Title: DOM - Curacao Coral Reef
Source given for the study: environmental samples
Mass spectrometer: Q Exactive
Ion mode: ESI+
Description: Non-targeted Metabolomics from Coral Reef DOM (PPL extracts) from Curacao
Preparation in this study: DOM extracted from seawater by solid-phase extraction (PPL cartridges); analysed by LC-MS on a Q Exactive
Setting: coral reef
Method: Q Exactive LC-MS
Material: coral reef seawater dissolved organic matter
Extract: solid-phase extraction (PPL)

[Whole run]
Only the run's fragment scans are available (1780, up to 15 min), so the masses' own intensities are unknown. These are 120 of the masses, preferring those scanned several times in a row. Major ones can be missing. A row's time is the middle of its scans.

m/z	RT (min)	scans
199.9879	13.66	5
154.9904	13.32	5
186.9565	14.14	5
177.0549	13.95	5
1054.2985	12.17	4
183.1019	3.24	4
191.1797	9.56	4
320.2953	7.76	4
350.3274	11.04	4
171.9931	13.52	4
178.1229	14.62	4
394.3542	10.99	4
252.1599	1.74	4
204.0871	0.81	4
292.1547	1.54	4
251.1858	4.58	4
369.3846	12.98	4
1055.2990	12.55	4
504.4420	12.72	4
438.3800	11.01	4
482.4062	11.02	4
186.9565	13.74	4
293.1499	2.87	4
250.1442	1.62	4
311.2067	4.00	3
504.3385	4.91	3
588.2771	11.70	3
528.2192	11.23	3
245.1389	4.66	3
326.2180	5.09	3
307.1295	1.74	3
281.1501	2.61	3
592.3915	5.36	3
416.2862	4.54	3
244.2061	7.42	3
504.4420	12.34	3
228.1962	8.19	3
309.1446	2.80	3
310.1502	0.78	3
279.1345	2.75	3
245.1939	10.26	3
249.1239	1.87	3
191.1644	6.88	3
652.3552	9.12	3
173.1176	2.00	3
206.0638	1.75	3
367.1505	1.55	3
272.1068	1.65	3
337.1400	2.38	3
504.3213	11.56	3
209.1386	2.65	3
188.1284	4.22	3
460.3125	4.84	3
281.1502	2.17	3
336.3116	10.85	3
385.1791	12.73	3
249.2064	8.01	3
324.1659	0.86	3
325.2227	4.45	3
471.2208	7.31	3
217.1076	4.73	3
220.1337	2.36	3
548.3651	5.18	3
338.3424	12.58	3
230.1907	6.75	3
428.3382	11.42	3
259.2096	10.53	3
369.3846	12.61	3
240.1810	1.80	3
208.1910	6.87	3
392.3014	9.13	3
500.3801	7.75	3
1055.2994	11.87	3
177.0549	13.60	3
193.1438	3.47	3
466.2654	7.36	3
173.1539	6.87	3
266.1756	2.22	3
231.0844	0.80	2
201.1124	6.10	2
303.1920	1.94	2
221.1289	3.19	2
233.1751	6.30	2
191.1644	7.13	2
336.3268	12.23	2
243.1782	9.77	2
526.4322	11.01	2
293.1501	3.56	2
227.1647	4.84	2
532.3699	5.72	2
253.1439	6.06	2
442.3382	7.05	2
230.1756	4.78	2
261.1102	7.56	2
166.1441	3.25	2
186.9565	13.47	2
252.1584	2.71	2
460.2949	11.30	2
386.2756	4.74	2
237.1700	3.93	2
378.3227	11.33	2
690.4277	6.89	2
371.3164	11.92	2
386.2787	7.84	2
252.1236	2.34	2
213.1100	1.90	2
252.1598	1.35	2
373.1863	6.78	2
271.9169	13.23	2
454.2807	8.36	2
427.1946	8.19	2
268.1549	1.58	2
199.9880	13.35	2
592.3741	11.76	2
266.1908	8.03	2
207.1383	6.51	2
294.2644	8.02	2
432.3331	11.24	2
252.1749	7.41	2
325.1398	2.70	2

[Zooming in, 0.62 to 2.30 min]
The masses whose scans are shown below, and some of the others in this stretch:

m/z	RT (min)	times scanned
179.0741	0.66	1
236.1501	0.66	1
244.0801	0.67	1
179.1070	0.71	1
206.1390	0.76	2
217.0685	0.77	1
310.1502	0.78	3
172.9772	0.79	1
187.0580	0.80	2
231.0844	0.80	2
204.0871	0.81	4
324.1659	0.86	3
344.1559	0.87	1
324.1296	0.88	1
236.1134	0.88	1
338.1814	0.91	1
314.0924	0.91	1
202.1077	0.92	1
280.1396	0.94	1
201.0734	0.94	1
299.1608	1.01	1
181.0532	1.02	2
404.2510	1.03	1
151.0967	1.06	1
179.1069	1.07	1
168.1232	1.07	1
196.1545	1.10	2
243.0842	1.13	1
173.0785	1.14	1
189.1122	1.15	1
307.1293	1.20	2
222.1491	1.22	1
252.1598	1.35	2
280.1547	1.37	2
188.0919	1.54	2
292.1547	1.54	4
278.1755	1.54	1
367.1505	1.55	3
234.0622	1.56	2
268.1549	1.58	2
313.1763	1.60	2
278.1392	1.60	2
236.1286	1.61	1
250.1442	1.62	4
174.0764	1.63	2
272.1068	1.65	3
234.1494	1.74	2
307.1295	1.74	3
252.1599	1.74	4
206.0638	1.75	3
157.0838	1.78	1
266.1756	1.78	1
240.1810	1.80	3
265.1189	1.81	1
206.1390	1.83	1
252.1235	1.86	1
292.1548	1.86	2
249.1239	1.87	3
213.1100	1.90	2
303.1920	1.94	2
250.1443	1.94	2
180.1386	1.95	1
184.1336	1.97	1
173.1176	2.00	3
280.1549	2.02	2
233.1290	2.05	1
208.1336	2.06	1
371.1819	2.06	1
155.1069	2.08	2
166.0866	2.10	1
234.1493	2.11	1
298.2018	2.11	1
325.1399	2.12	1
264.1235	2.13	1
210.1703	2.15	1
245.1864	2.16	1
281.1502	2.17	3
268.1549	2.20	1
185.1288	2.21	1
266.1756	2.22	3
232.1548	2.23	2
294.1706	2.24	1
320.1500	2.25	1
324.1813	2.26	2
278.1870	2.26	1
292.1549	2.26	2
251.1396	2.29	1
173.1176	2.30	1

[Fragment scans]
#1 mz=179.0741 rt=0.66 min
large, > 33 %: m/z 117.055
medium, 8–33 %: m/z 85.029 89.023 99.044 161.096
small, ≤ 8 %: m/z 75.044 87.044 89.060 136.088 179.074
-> Likely formula C7H15O3S ([M]+, ion C7H15O3S+).
Ranked candidates for C7H15O3S [M]+: (4-carboxy-3-hydroxybutyl)-dimethylsulfanium, C[S+](C)CCC(O)CC(=O)O 10%; COC(=O)C(O)CC[S+](C)C (in silico) 7%; COC(=O)CC(O)C[S+](C)C (in silico) 4%; other 79%
Peaks: 179.074: C7H15O3S+ (precursor); 117.055: C5H9O3+ loss of C2H6S; 99.044: C5H7O2+; 89.060: C4H9O2+ loss of C3H6OS; 89.023: C3H5O3+ loss of C4H10S; 85.029: C4H5O2+; 75.044: C3H7O2+

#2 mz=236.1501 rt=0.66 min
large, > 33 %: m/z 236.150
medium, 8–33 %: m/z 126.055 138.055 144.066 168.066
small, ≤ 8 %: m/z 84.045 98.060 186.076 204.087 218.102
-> No confident match or formula.

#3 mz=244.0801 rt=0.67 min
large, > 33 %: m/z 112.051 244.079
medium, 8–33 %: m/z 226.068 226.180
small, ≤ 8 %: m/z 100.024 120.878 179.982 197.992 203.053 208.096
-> Likely formula C8H15NO6 ([M+Na]+, ion C8H15NNaO6+).

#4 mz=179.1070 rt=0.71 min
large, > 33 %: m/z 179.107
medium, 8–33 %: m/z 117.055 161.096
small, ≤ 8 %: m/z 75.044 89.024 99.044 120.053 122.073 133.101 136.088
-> Likely formula C11H14O2 ([M+H]+, ion C11H15O2+).
Ranked candidates for C11H14O2 [M+H]+: CC12CCC(=O)C=C1CCCC2=O 8%; 4,7a-dimethyl-2,3,6,7-tetrahydroindene-1,5-dione, CC1=C2CCC(=O)C2(C)CCC1=O 4%; 5-acetyl-4,6,6-trimethylcyclohexa-2,4-dien-1-one, CC(=O)C1=C(C)C=CC(=O)C1(C)C 3%; other 85%
Peaks: 179.107: C11H15O2+ (precursor); 161.096: C11H13O+ loss of H2O; 136.088: C9H12O+•; 133.101: C10H13+ loss of CH2O2; 122.073: C8H10O+•; 99.044: C5H7O2+ loss of C6H8; 75.044: C3H7O2+

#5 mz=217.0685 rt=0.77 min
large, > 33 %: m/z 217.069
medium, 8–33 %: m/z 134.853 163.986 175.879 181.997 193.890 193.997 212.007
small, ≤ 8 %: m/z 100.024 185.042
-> Ion formula probably C7H14NaO6+. A better scan would help confirm this. Much of the strong signal is not assigned to this ion.

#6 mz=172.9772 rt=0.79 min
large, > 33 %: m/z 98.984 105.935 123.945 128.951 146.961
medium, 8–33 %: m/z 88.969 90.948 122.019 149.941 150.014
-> Likely inorganic or metal-containing ion.

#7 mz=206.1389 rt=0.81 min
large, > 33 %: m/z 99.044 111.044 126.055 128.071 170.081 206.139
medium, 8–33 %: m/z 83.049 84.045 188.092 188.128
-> The ion is C9H20NO4+.
Peaks: 206.139: C9H20NO4+ (precursor); 188.128: C9H18NO3+ loss of H2O; 128.071: C6H10NO2+; 126.055: C6H8NO2+; 111.044: C6H7O2+; 99.044: C5H7O2+; 84.045: C4H6NO+; 83.049: C5H7O+

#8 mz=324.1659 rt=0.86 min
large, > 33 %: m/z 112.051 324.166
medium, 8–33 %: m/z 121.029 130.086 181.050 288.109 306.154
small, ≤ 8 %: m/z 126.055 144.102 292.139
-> Ion formula probably C13H26NO8+. A better scan would help confirm this.

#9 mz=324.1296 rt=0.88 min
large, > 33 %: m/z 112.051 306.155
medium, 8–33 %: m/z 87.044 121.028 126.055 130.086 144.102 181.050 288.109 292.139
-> Ion formula probably C12H22NO9+. The call may need more than this one scan.

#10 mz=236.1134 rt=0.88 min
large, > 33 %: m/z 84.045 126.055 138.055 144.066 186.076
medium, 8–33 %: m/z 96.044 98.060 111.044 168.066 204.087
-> [M+H]+ of C9H17NO6; probably Methyl 2-acetamido-2-deoxy-glucopyranoside, COC1OC(CO)C(O)C(O)C1NC(C)=O or a near isomer. Likely class: Organooxygen compounds.
Ranked candidates for C9H17NO6 [M+H]+: Methyl 2-acetamido-2-deoxy-glucopyranoside, COC1OC(CO)C(O)C(O)C1NC(C)=O 29%; COC1OC(CO)C(O)C(NC(C)=O)C1O 4%; COC1OC(C(O)CO)C(O)C1NC(C)=O 3%; other 64%
Peaks: 204.087: C8H14NO5+ loss of CH4O; 186.076: C8H12NO4+; 168.066: C8H10NO3+; 144.066: C6H10NO3+ loss of C3H8O3; 138.055: C7H8NO2+; 126.055: C6H8NO2+; 111.044: C6H7O2+; 98.060: C5H8NO+; 96.044: C5H6NO+; 84.045: C4H6NO+

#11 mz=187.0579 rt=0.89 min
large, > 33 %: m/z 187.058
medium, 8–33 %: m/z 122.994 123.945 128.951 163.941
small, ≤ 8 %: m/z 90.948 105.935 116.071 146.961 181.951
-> Likely formula C6H12O5 ([M+Na]+, ion C6H12NaO5+).

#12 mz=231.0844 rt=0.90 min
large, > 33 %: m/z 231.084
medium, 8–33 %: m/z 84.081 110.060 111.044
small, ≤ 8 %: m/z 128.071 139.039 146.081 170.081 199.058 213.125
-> Neutral losses: CH4O to 199.058. Fragments with one fitting formula: 139.039 C7H7O3+, 128.071 C6H10NO2+, 110.060 C6H8NO+, 84.081 C5H10N+.

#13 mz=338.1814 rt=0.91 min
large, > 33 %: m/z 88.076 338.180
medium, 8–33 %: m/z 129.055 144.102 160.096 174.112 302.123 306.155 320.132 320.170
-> Likely formula C14H27NO8 ([M+H]+, ion C14H28NO8+).
Peaks: 338.180: C14H28NO8+ (precursor); 320.170: C14H26NO7+ loss of H2O; 306.155: C13H24NO7+ loss of CH4O; 174.112: C8H16NO3+; 160.096: C7H14NO3+; 144.102: C7H14NO2+; 129.055: C6H9O3+; 88.076: C4H10NO+

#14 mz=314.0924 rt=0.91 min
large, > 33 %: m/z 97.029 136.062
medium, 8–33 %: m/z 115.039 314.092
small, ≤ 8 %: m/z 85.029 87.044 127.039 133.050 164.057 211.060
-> Tentatively 5'-Deoxy-5'-(methylsulfinyl)adenosine, C[S+]([O-])CC1OC(n2cnc3c(N)ncnc32)C(O)C1O (C11H15N5O4S, [M+H]+). Likely class: 5'-deoxyribonucleosides.
Ranked candidates for C11H15N5O4S [M+H]+: 5'-Deoxy-5'-(methylsulfinyl)adenosine, C[S+]([O-])CC1OC(n2cnc3c(N)ncnc32)C(O)C1O 69%; other 31%
Peaks: 314.092: C11H16N5O4S+ (precursor); 164.057: C6H6N5O+; 136.062: C5H6N5+; 133.050: C5H9O4+; 127.039: C6H7O3+; 115.039: C5H7O3+; 97.029: C5H5O2+; 87.044: C4H7O2+; 85.029: C4H5O2+

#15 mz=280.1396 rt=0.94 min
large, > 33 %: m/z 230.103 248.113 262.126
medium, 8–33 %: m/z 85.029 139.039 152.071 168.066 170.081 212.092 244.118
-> Likely formula C11H21NO7 ([M+H]+, ion C11H22NO7+).
Peaks: 248.113: C10H18NO6+ loss of CH4O; 244.118: C11H18NO5+ loss of 2 H2O; 230.103: C10H16NO5+; 212.092: C10H14NO4+; 170.081: C8H12NO3+; 168.066: C8H10NO3+; 152.071: C8H10NO2+; 139.039: C7H7O3+; 85.029: C4H5O2+

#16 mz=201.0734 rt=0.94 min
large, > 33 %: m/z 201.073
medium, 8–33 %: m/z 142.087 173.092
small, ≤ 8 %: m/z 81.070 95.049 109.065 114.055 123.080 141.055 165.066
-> Ion formula probably C7H14NaO5+. Another ion of the same compound would help confirm this.

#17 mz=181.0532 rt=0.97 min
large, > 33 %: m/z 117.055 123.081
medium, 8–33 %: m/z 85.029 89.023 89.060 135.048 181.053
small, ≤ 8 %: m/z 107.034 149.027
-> Likely formula C6H12O4S ([M+H]+, ion C6H13O4S+). A better scan would help confirm this.
Peaks: 181.053: C6H13O4S+ (precursor); 149.027: C5H9O3S+ loss of CH4O; 135.048: C5H11O2S+ loss of CH2O2; 117.055: C5H9O3+ loss of CH4OS; 89.060: C4H9O2+ loss of C2H4O2S; 89.023: C3H5O3+ loss of C3H8OS; 85.029: C4H5O2+

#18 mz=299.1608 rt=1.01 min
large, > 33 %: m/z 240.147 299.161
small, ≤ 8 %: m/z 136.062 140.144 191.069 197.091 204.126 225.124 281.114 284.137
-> Likely formula C14H22N2O5 ([M+H]+, ion C14H23N2O5+).
Peaks: 299.161: C14H23N2O5+ (precursor); 240.147: C12H20N2O3+•; 140.144: C9H18N+

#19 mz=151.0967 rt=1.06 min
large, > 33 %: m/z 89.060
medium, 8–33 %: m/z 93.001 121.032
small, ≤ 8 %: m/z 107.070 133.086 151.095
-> The ion is C6H15O4+. Likely class: Organooxygen compounds.
Peaks: 151.095: C6H15O4+ (precursor); 89.060: C4H9O2+ loss of C2H6O2

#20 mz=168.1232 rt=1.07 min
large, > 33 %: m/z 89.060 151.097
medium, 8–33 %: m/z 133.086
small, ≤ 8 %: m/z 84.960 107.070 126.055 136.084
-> [M+NH4]+ of C6H14O4, probably Triethylene glycol, OCCOCCOCCO. Likely class: Organooxygen compounds.
Ranked candidates for C6H14O4 [M+NH4]+: Triethylene glycol, OCCOCCOCCO 81%; other 19%
Peaks: 151.097: C6H15O4+ loss of NH3; 133.086: C6H13O3+ loss of H2O + NH3; 107.070: C4H11O3+ from *OCCOCCO; 89.060: C4H9O2+ from *CCOCCO

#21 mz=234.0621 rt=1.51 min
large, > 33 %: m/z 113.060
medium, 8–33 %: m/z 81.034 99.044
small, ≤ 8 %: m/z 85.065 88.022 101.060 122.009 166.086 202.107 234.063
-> Candidate ion formulas, none certain: C9H16NO2S2+ 0.71. If right, neutral C9H15NO2S2, [M+H]+. Assuming C9H16NO2S2+: assigned ions: 166.086 C9H12NO2+, 122.009 C3H8NS2+, 113.060 C6H9O2+, 101.060 C5H9O2+, 99.044 C5H7O2+, 88.022 C3H6NS+, 85.065 C5H9O+, 81.034 C5H5O+.

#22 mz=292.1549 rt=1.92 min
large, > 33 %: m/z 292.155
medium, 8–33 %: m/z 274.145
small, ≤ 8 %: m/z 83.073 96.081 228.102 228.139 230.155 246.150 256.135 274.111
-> Likely formula C16H21NO4 ([M+H]+, ion C16H22NO4+).
Ranked candidates for C16H21NO4 [M+H]+: O=C1CC2CC3C(=O)C4(O)N5CCCC13C4(C2)C(O)CC5 19%; O=C1C=C2C(O)(CCCN3CCC4=CCC(O)CC423)CO1 12%; other 69%
Peaks: 292.155: C16H22NO4+ (precursor); 274.145: C16H20NO3+ loss of H2O; 230.155: C15H20NO+ loss of CH2O3; 228.139: C15H18NO+ loss of CH2O2 + H2O; 228.102: C14H14NO2+; 96.081: C6H10N+

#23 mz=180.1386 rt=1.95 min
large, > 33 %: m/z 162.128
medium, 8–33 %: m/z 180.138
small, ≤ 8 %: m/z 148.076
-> The ion is C11H18NO+.
Peaks: 180.138: C11H18NO+ (precursor); 162.128: C11H16N+ loss of H2O

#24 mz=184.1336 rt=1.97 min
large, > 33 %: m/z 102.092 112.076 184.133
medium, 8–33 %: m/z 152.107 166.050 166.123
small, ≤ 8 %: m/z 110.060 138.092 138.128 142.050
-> The ion is C10H18NO2+.
Peaks: 184.133: C10H18NO2+ (precursor); 166.123: C10H16NO+ loss of H2O; 152.107: C9H14NO+ loss of CH4O; 138.128: C9H16N+ loss of CH2O2; 138.092: C8H12NO+ loss of C2H6O; 112.076: C6H10NO+ loss of C4H8O; 110.060: C6H8NO+ loss of C4H10O; 102.092: C5H12NO+ loss of C5H6O

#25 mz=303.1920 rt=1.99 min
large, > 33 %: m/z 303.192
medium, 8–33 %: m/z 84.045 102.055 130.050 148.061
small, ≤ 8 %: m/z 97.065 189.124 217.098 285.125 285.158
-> The ion is C14H27N2O5+.
Peaks: 303.192: C14H27N2O5+ (precursor); 285.158: C14H23NO5+•; 189.124: C8H17N2O3+; 148.061: C5H10NO4+; 130.050: C5H8NO3+; 102.055: C4H8NO2+; 97.065: C6H9O+; 84.045: C4H6NO+

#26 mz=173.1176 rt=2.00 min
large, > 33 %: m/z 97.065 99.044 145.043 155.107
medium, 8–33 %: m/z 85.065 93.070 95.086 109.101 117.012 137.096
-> Likely formula C9H16O3 ([M+H]+, ion C9H17O3+).
Peaks: 155.107: C9H15O2+ loss of H2O; 137.096: C9H13O+ loss of 2 H2O; 109.101: C8H13+ loss of CH2O2 + H2O; 99.044: C5H7O2+ loss of C4H10O; 97.065: C6H9O+ loss of C3H8O2; 95.086: C7H11+ loss of C2H6O3; 93.070: C7H9+; 85.065: C5H9O+ loss of C4H8O2

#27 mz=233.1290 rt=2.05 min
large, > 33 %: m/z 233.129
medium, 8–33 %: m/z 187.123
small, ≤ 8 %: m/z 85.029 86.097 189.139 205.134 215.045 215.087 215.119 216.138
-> The ion is C13H17N2O2+.
Peaks: 233.129: C13H17N2O2+ (precursor); 215.119: C13H15N2O+ loss of H2O; 205.134: C12H17N2O+ loss of CO; 189.139: C12H17N2+ loss of CO2; 187.123: C12H15N2+ loss of CH2O2; 86.097: C5H12N+; 85.029: C4H5O2+

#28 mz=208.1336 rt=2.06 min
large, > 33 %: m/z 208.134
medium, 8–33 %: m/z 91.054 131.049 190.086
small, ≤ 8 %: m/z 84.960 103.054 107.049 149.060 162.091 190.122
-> The ion is C12H18NO2+.
Peaks: 208.134: C12H18NO2+ (precursor); 190.122: C12H16NO+ loss of H2O; 162.091: C10H12NO+ loss of C2H6O; 149.060: C9H9O2+ loss of C3H9N; 131.049: C9H7O+; 107.049: C7H7O+; 103.054: C8H7+; 91.054: C7H7+

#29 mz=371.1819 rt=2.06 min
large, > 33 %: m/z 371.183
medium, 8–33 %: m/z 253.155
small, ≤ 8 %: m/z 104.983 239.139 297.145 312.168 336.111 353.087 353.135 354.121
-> Neutral losses: C5H8O4 to 239.139. Candidate ion formulas, none certain: C17H27N2O7+ 0.33.

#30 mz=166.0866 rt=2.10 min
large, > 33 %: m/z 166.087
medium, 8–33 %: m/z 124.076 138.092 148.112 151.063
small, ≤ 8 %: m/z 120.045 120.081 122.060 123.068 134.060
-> The ion is C9H12NO2+.
Peaks: 166.087: C9H12NO2+ (precursor); 151.063: C8H9NO2+•; 138.092: C8H12NO+ loss of CO; 134.060: C8H8NO+ loss of CH4O; 124.076: C7H10NO+ loss of C2H2O; 123.068: C7H9NO+•; 122.060: C7H8NO+ loss of C2H4O; 120.081: C8H10N+ loss of CH2O2; 120.045: C7H6NO+ loss of C2H6O

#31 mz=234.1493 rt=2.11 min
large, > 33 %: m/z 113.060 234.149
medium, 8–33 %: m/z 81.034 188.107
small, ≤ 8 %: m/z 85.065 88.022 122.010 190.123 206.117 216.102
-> The ion is C14H20NO2+.
Peaks: 234.149: C14H20NO2+ (precursor); 188.107: C12H14NO+ loss of C2H6O; 113.060: C6H9O2+; 85.065: C5H9O+; 81.034: C5H5O+

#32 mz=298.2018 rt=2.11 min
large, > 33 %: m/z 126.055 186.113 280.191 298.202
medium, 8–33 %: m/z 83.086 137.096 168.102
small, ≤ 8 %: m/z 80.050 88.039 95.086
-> The ion is C16H28NO4+.
Peaks: 298.202: C16H28NO4+ (precursor); 280.191: C16H26NO3+ loss of H2O; 186.113: C9H16NO3+; 168.102: C9H14NO2+; 137.096: C9H13O+; 126.055: C6H8NO2+; 95.086: C7H11+; 88.039: C3H6NO2+; 83.086: C6H11+; 80.050: C5H6N+

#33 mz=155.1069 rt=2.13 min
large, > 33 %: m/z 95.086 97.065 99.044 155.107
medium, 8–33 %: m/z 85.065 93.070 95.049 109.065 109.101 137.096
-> The ion is C9H15O2+.
Peaks: 155.107: C9H15O2+ (precursor); 137.096: C9H13O+ loss of H2O; 109.101: C8H13+ loss of CH2O2; 109.065: C7H9O+ loss of C2H6O; 99.044: C5H7O2+ loss of C4H8; 97.065: C6H9O+ loss of C3H6O; 95.086: C7H11+ loss of C2H4O2; 95.049: C6H7O+ loss of C3H8O; 93.070: C7H9+ loss of C2H6O2; 85.065: C5H9O+ loss of C4H6O

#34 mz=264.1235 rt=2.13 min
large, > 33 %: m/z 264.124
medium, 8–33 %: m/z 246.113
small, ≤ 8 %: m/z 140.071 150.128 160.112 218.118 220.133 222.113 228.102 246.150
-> The ion is C14H18NO4+.
Peaks: 264.124: C14H18NO4+ (precursor); 246.113: C14H16NO3+ loss of H2O; 228.102: C14H14NO2+ loss of 2 H2O; 222.113: C12H16NO3+ loss of C2H2O; 220.133: C13H18NO2+ loss of CO2; 218.118: C13H16NO2+ loss of CH2O2; 160.112: C11H14N+; 150.128: C10H16N+; 140.071: C7H10NO2+

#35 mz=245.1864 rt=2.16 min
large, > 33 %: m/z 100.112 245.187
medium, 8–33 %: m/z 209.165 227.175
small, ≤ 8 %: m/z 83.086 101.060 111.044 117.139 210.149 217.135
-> Likely formula C12H24N2O3 ([M+H]+, ion C12H25N2O3+).
Ranked candidates for C12H24N2O3 [M+H]+: 6-(6-aminohexylamino)-6-oxohexanoic acid, NCCCCCCNC(=O)CCCCC(=O)O (in silico) 22%; other 78%
Peaks: 245.187: C12H25N2O3+ (precursor); 227.175: C12H23N2O2+ loss of H2O; 210.149: C12H20NO2+ loss of H2O + NH3; 209.165: C12H21N2O+ loss of 2 H2O; 117.139: C6H17N2+; 100.112: C6H14N+; 83.086: C6H11+

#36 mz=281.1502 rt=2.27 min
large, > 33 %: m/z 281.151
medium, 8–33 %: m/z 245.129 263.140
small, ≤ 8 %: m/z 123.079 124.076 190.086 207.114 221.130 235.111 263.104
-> The ion is C14H21N2O4+.
Ranked candidates for C14H20N2O4 [M+H]+: NCCCC(NC(Cc1ccccc1)C(=O)O)C(=O)O 16%; 2,5-bis(propylamino)terephthalic acid, CCCNc1cc(C(=O)O)c(NCCC)cc1C(=O)O 9%; other 75%
Peaks: 281.151: C14H21N2O4+ (precursor); 263.140: C14H19N2O3+ loss of H2O; 245.129: C14H17N2O2+ loss of 2 H2O; 207.114: C11H15N2O2+ loss of C3H6O2; 190.086: C11H12NO2+ loss of C3H9NO2; 124.076: C7H10NO+

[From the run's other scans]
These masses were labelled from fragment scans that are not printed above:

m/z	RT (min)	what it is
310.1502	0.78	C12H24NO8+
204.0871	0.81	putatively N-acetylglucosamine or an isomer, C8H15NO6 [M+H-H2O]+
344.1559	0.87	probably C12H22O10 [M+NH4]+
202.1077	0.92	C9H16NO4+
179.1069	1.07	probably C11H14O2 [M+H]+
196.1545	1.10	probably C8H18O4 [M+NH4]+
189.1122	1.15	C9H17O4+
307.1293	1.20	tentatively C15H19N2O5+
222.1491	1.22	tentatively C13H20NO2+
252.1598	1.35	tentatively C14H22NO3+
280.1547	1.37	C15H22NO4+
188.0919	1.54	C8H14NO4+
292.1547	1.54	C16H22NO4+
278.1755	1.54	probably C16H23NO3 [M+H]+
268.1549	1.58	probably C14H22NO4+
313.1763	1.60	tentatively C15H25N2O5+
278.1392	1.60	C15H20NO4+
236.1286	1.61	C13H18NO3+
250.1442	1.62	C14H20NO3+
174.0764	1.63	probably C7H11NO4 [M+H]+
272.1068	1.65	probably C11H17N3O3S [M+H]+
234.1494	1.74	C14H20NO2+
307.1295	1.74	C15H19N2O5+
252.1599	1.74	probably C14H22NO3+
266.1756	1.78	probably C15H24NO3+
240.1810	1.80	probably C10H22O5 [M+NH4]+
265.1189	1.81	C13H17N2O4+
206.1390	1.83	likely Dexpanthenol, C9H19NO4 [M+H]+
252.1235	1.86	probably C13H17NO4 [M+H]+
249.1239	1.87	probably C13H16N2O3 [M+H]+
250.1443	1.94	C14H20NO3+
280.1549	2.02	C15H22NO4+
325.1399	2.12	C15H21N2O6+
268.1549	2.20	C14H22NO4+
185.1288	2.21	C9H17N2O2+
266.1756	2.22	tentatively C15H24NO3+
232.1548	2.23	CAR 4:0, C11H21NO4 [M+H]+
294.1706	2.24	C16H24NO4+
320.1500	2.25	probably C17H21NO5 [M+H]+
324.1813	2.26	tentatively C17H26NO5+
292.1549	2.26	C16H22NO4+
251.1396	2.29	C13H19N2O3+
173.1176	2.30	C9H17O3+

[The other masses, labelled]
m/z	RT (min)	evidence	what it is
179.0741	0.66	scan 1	probably C7H15O3S [M]+
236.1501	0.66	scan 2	no label
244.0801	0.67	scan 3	probably C8H15NO6 [M+Na]+
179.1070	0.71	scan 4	probably C11H14O2 [M+H]+
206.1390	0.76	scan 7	C9H20NO4+
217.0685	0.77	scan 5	tentatively C7H14NaO6+ (the spectrum may be mixed)
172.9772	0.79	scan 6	probably an inorganic or metal-containing ion
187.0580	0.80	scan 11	probably C6H12O5 [M+Na]+
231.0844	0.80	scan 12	no label
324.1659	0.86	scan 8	tentatively C13H26NO8+
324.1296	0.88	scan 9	tentatively C12H22NO9+
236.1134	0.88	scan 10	likely Methyl 2-acetamido-2-deoxy-glucopyranoside or an isomer, C9H17NO6 [M+H]+
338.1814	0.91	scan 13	probably C14H27NO8 [M+H]+
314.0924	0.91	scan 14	tentatively 5'-Deoxy-5'-(methylsulfinyl)adenosine, C11H15N5O4S [M+H]+
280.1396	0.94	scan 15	probably C11H21NO7 [M+H]+
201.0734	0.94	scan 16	tentatively C7H14NaO5+
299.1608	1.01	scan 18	probably C14H22N2O5 [M+H]+
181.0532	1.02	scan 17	probably C6H12O4S [M+H]+
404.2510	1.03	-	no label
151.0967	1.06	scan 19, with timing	probably [M+H]+ of the molecule that gives 168.1232 (likely Triethylene glycol), usually a lab contaminant
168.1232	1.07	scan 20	likely Triethylene glycol, C6H14O4 [M+NH4]+, usually a lab contaminant
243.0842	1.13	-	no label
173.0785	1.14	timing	probably [M+Na]+ of the molecule that gives 168.1232 (likely Triethylene glycol), usually a lab contaminant
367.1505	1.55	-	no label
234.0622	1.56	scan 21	no label
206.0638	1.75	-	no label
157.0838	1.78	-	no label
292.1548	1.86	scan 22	probably C16H21NO4 [M+H]+
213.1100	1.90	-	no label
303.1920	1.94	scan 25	C14H27N2O5+
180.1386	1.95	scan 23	C11H18NO+
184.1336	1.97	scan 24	C10H18NO2+
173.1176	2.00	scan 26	probably C9H16O3 [M+H]+
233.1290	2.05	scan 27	C13H17N2O2+
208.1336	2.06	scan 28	C12H18NO2+
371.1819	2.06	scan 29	no label
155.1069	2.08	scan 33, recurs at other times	C9H15O2+ (perhaps background, or a peak's tail)
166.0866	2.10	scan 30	C9H12NO2+
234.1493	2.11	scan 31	C14H20NO2+
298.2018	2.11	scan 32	C16H28NO4+
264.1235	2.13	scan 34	C14H18NO4+
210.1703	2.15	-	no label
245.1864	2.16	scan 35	probably C12H24N2O3 [M+H]+
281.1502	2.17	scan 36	C14H21N2O4+
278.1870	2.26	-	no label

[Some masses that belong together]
- At 1.07 min, 3 masses probably come from one molecule, likely Triethylene glycol (C6H14O4), usually a lab contaminant: 168.1232 [M+NH4]+, 151.0967 [M+H]+ and 173.0785 [M+Na]+.